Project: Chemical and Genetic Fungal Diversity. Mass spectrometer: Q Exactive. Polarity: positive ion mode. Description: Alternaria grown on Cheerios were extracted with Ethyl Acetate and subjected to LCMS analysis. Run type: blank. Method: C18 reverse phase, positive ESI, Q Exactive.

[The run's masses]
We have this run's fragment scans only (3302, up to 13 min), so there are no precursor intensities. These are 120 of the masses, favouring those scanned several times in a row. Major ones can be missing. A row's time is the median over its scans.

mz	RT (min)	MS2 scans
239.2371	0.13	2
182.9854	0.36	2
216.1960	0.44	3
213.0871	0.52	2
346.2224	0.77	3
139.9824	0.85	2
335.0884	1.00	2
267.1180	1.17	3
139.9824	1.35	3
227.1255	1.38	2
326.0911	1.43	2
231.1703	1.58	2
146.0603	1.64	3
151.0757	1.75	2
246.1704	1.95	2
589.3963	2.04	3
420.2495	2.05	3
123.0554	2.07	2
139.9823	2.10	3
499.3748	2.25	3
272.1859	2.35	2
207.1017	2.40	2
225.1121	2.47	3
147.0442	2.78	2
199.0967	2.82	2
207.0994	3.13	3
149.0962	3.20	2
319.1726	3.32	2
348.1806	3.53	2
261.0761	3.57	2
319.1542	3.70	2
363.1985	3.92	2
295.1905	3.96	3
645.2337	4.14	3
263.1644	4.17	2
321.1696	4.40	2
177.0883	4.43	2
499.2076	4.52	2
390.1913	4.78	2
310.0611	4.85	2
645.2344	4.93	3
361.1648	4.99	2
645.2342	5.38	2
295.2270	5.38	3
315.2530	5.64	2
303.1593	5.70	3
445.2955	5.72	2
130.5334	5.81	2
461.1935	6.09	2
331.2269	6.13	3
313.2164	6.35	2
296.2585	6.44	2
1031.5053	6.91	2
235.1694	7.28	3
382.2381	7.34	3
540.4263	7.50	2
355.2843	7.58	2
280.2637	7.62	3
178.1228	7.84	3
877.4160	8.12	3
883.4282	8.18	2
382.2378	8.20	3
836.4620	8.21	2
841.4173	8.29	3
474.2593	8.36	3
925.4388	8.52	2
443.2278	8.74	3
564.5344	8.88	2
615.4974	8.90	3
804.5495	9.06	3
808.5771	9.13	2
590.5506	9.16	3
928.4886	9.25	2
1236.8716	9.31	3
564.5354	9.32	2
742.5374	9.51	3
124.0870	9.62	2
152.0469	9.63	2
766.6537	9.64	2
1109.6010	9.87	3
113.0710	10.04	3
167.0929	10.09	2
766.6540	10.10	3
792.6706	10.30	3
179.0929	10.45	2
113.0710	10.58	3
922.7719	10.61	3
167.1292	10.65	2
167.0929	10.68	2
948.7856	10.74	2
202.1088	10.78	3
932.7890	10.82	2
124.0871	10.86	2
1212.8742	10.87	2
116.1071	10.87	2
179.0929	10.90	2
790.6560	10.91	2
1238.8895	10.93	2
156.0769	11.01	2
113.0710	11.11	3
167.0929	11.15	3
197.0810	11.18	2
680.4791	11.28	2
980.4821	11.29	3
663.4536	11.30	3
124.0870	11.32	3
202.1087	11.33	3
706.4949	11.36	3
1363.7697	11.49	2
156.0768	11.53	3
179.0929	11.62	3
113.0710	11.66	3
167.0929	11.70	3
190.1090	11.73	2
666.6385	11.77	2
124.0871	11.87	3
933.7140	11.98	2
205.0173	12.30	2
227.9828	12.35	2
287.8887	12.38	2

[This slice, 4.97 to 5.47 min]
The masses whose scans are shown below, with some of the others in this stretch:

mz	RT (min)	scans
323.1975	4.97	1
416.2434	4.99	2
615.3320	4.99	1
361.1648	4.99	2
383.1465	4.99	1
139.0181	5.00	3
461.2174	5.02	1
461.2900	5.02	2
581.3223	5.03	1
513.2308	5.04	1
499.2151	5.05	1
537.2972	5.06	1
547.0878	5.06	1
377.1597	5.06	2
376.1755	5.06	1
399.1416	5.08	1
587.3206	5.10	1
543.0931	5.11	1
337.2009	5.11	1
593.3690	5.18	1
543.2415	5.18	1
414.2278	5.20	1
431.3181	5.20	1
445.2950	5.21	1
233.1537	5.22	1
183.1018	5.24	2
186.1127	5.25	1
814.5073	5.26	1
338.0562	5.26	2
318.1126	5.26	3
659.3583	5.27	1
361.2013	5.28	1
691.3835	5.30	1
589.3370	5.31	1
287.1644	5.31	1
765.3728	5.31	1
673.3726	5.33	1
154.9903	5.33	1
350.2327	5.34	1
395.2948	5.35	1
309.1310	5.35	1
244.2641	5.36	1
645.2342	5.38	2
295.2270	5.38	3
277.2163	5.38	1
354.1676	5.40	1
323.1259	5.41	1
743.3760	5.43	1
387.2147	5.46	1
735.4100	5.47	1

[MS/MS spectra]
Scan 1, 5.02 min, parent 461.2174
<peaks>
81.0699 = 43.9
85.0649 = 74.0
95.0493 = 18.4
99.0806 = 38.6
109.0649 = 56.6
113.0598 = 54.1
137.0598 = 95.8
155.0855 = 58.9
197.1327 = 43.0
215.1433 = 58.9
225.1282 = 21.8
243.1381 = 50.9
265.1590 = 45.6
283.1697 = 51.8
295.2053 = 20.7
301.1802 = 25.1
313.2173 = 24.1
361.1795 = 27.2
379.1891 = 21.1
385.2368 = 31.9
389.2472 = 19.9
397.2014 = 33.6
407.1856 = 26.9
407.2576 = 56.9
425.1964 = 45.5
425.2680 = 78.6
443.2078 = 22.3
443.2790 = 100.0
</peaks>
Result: Neutral losses: H2O to 443.2078, 2 H2O to 425.1964, 3 H2O to 407.1856, CH2O2 + H2O to 397.2014. Fragments: 215.1433 C15H19O+, 155.0855 C12H11+, 137.0598 C8H9O2+, 113.0598 C6H9O2+, 109.0649 C7H9O+, 85.0649 C5H9O+. Ion formula probably C25H33O8+. (p = 0.83)

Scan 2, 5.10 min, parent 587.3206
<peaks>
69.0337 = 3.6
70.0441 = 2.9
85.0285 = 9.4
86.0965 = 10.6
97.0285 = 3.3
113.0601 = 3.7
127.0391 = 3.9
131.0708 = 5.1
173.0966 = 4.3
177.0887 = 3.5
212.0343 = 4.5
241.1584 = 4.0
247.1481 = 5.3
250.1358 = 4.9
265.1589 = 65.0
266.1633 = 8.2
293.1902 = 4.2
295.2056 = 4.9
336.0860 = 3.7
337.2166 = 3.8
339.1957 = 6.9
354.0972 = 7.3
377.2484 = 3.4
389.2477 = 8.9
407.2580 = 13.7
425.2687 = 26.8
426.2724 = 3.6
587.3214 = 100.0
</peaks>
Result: Neutral losses: C6H10O5 to 425.2687, C6H12O6 to 407.2580. Fragments with one fitting formula: 131.0708 C6H11O3+, 127.0391 C6H7O3+, 113.0601 C6H9O2+, 86.0965 C5H12N+, 85.0285 C4H5O2+. Formula: undetermined. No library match.

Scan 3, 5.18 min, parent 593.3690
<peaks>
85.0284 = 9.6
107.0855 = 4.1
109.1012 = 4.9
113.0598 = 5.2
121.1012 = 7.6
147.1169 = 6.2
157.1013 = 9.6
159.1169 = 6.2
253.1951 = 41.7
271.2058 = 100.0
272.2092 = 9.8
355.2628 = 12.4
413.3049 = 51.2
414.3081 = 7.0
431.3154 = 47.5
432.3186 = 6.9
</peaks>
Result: Neutral losses: C6H10O5 to 431.3154, C6H12O6 to 413.3049. Tentatively CC1C2C(CC3C4CC=C5CC(O)CCC5(C)C4CCC32C)OC12CCC(C)(COC1OC(CO)C(O)C(O)C1O)O2 or a related isomer (C33H52O9, [M+H]+). (p = 0.50) Class: Steroids and steroid derivatives.

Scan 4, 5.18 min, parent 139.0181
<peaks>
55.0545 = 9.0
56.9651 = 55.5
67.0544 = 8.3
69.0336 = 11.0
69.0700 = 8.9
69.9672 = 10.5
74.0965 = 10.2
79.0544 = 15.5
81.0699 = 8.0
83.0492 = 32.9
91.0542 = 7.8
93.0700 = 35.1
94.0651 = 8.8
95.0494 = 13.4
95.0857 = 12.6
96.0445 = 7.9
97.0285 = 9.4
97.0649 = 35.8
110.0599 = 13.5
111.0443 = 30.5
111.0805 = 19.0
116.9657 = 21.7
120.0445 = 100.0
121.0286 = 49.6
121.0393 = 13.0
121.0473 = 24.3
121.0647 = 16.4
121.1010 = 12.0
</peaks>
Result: Probably not a sample metabolite as such: calcium adduct ion, CaC4H7N2O+. This scan alone may not settle the call. (p = 0.77)

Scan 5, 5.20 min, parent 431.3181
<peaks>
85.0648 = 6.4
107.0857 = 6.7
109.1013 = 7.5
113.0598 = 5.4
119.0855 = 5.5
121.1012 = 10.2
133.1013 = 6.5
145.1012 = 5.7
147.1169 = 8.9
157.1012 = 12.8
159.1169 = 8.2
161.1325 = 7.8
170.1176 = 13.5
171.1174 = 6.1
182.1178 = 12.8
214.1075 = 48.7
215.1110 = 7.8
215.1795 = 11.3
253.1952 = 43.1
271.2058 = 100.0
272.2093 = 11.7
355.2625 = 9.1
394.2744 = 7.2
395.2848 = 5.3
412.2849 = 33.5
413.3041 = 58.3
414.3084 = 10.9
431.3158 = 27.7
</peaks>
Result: Fragments with one fitting formula: 170.1176 C9H16NO2+, 159.1169 C12H15+, 157.1012 C12H13+, 147.1169 C11H15+, 121.1012 C9H13+. Formula: undetermined. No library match.

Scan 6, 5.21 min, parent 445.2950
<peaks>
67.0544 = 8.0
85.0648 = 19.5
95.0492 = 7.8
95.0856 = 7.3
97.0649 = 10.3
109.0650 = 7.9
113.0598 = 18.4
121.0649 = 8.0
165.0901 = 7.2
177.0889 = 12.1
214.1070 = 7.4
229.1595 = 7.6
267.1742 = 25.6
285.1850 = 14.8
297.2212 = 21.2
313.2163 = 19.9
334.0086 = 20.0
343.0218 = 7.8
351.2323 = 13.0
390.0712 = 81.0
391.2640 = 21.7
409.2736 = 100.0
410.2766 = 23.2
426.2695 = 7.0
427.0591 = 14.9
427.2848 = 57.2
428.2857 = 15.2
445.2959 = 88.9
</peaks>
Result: Neutral losses: H2O to 427.2848, 2 H2O to 409.2736, 3 H2O to 391.2640. Likely formula C27H40O5 ([M+H]+, ion C27H41O5+). (p = 0.79)

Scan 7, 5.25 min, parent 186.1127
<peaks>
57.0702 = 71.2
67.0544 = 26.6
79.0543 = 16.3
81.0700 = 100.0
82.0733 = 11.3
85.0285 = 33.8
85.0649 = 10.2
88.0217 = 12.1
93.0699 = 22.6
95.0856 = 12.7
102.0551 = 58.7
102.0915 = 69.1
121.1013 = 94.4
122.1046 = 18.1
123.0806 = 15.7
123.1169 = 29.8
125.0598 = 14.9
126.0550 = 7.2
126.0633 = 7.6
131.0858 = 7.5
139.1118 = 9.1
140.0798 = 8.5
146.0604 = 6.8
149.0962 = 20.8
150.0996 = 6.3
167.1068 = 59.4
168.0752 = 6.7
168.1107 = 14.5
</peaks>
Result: Neutral losses: C5H7NO3 to 57.0702. Assigned product ions: 102.0915 C5H12NO+, 81.0700 C6H9+, 57.0702 C4H9+. Likely formula C9H15NO3 ([M+H]+, ion C9H16NO3+). (p = 0.81).
Candidates for C9H15NO3 [M+H]+, with the chance of each:
CC(=O)CC(=O)NC(=O)CC(C)C (in silico) 0.07
2-methyl-N-(3-oxobutanoyl)butanamide, CCC(C)C(=O)NC(=O)CC(C)=O 0.06
N-(3-oxobutanoyl)pentanamide, CCCCC(=O)NC(=O)CC(C)=O 0.04
not listed 0.83

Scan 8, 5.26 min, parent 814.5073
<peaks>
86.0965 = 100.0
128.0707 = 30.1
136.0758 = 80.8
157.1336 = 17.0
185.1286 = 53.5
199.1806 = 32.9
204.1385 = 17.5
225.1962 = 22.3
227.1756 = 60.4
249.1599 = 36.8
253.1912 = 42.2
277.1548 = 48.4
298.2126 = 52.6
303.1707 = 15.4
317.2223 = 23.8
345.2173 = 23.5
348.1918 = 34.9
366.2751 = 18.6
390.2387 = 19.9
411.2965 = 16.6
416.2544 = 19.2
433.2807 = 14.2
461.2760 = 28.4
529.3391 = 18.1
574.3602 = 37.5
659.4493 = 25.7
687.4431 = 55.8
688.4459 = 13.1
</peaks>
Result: Fragments with one fitting formula: 157.1336 C8H17N2O+, 136.0758 C8H10NO+, 128.0707 C6H10NO2+, 86.0965 C5H12N+. Formula: undetermined. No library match.

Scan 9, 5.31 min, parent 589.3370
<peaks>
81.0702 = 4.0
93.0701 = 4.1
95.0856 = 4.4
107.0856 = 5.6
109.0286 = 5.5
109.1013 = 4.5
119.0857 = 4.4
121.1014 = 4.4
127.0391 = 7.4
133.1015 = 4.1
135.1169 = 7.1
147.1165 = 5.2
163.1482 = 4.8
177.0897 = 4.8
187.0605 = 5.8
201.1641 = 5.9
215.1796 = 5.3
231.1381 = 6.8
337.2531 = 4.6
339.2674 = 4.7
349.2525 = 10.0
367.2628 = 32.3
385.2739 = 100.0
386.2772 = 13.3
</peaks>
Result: Fragments: 385.2739 C25H37O3+, 367.2628 C25H35O2+. Likely formula C33H48O9 ([M+H]+, ion C33H49O9+). (p = 0.91)

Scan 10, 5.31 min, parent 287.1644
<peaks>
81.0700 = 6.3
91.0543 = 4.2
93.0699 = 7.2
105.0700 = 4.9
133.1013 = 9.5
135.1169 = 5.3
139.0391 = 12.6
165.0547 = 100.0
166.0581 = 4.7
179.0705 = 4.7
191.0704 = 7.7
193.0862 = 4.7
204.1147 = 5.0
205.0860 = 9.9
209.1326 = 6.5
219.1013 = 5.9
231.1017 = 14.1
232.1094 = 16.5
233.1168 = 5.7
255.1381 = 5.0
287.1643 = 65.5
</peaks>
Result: Assigned product ions: 231.1017 C14H15O3+, 165.0547 C9H9O3+. The ion is C18H23O3+. (p = 0.99)

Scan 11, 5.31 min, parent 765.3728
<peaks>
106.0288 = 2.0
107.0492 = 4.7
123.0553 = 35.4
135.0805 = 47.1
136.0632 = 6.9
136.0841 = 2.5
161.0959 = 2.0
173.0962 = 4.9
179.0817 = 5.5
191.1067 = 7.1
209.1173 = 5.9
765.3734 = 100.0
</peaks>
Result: Fragments with one fitting formula: 135.0805 C9H11O+, 123.0553 C6H7N2O+, 107.0492 C7H7O+. Formula: undetermined. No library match.

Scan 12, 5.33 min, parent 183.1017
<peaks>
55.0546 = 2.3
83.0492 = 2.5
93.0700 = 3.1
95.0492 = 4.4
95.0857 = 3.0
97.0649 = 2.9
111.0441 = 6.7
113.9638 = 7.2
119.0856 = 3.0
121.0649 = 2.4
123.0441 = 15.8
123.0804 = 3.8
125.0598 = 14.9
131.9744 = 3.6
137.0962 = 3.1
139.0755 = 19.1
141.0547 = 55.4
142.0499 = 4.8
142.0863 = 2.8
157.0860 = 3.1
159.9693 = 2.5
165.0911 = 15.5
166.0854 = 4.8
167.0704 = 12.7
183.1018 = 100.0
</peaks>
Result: Fragment formulas: 165.0911 C10H13O2+, 141.0547 C7H9O3+, 139.0755 C8H11O2+, 123.0441 C7H7O2+. The ion is C10H15O3+. (p = 1.00)

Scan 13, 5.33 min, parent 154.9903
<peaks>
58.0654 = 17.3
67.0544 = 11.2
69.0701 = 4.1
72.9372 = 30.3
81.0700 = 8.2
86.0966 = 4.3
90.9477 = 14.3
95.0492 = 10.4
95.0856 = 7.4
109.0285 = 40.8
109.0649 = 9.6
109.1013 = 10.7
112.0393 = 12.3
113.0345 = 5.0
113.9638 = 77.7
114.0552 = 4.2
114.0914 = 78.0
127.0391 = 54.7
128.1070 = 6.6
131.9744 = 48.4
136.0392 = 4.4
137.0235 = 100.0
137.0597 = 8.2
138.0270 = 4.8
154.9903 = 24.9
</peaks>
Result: Probably not a sample metabolite as such: iron adduct ion, FeC4H7N2O+. This scan alone may not settle the call. (p = 0.91)

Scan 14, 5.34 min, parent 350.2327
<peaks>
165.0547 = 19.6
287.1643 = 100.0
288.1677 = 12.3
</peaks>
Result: Tentative formulas, best first: C20H32NO4+, score 0.73. Assuming C20H32NO4+: fragment formulas: 287.1643 C18H23O3+, 165.0547 C9H9O3+. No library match.

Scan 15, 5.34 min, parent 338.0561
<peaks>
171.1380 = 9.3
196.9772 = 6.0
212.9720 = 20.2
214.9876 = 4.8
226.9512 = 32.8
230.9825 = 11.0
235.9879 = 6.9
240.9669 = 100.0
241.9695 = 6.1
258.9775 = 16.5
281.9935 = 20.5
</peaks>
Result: Reads as inorganic or metal-containing ion. (p = 0.80)

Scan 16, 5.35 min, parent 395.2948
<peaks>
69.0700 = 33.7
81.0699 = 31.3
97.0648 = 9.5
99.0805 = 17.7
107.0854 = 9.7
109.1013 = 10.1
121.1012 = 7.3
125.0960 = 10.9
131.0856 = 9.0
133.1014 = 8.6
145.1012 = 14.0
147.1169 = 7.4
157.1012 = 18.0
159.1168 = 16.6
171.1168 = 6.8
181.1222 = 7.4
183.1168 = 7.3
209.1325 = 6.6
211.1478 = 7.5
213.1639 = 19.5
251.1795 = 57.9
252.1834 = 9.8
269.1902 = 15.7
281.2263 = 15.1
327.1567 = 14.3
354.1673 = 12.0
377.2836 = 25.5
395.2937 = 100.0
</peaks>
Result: Fragments: 377.2836 C27H37O+, 251.1795 C19H23+, 81.0699 C6H9+, 69.0700 C5H9+. The ion is C27H39O2+. (p = 1.00)

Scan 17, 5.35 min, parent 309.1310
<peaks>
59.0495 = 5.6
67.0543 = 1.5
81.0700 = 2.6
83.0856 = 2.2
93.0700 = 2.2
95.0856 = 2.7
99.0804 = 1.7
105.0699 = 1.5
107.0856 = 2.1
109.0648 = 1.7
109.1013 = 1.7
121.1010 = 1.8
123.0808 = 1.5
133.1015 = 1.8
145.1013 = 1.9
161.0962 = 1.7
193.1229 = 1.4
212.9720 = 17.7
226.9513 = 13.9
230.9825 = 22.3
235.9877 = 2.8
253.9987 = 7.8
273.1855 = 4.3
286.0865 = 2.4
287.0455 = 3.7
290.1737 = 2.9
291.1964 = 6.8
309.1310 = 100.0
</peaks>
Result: Fragments with one fitting formula: 95.0856 C7H11+, 93.0700 C7H9+, 83.0856 C6H11+, 81.0700 C6H9+, 59.0495 C3H7O+. Formula: undetermined. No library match.

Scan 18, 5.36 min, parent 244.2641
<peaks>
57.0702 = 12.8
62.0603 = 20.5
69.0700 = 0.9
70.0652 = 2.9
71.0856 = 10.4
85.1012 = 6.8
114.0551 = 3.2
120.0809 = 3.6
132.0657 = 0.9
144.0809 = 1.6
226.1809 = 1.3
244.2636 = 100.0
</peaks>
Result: Assigned product ions: 85.1012 C6H13+, 71.0856 C5H11+, 70.0652 C4H8N+, 69.0700 C5H9+, 62.0603 C2H8NO+, 57.0702 C4H9+. Likely formula C15H33NO ([M+H]+, ion C15H34NO+). (p = 0.96).
Candidates for C15H33NO [M+H]+, with the chance of each:
2-(tridecan-2-ylamino)ethanol, CCCCCCCCCCCC(C)NCCO 0.15
not listed 0.85

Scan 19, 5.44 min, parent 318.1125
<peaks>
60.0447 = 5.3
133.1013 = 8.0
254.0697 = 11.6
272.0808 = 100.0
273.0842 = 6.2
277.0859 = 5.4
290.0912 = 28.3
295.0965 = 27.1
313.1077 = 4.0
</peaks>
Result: Fragments with one fitting formula: 133.1013 C10H13+, 60.0447 C2H6NO+. Formula: undetermined. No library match.

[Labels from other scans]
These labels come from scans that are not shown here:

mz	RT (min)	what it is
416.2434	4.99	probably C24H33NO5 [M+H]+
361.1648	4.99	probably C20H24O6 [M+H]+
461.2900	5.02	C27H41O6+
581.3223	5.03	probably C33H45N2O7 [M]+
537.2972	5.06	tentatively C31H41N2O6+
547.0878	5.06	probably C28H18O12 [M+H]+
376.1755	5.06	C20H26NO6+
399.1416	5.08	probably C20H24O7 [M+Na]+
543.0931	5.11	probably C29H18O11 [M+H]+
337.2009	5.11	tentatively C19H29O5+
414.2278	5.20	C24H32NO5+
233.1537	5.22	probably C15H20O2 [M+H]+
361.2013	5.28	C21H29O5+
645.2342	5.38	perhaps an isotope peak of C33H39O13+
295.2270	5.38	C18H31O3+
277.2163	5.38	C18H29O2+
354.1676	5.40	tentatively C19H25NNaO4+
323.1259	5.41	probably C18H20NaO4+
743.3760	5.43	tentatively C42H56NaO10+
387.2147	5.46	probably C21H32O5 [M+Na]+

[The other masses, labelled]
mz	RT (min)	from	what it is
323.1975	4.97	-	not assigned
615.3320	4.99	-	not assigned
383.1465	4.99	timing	probably [M+Na]+ of the molecule that gives 361.1648 (C20H24O6)
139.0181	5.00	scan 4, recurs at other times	probably a calcium adduct ion (perhaps background, or a peak's tail)
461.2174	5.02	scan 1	tentatively C25H33O8+
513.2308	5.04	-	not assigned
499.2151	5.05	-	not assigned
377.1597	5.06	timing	probably [M+H]+ of the molecule that gives 399.1416 (C20H24O7)
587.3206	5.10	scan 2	not assigned
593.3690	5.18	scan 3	tentatively CC1C2C(CC3C4CC=C5CC(O)CCC5(C)C4CCC32C)OC12CCC(C)(COC1OC(CO)C(O)C(O)C1O)O2 or an isomer, C33H52O9 [M+H]+
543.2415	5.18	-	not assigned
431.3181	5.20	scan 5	not assigned
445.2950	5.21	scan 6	probably C27H40O5 [M+H]+
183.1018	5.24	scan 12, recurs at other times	C10H15O3+ (perhaps background, or a peak's tail)
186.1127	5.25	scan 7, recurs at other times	probably C9H15NO3 [M+H]+ (perhaps background, or a peak's tail)
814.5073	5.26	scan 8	not assigned
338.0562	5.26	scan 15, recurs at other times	probably an inorganic or metal-containing ion (perhaps background, or a peak's tail)
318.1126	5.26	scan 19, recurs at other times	not assigned (perhaps background, or a peak's tail)
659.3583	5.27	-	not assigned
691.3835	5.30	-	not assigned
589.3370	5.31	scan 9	probably C33H48O9 [M+H]+
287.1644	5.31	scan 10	C18H23O3+
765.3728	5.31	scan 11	not assigned
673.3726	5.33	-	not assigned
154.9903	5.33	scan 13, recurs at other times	probably an iron adduct ion (perhaps background, or a peak's tail)
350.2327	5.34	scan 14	not assigned
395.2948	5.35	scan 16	C27H39O2+
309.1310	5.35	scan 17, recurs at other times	not assigned (perhaps background, or a peak's tail)
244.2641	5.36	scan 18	probably C15H33NO [M+H]+
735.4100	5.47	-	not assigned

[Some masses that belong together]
- At 4.99 min, 2 masses probably come from one molecule, C20H24O6: 361.1648 [M+H]+ and 383.1465 [M+Na]+.
- At 5.08 min, 2 masses probably come from one molecule, C20H24O7: 399.1416 [M+Na]+ and 377.1597 [M+H]+.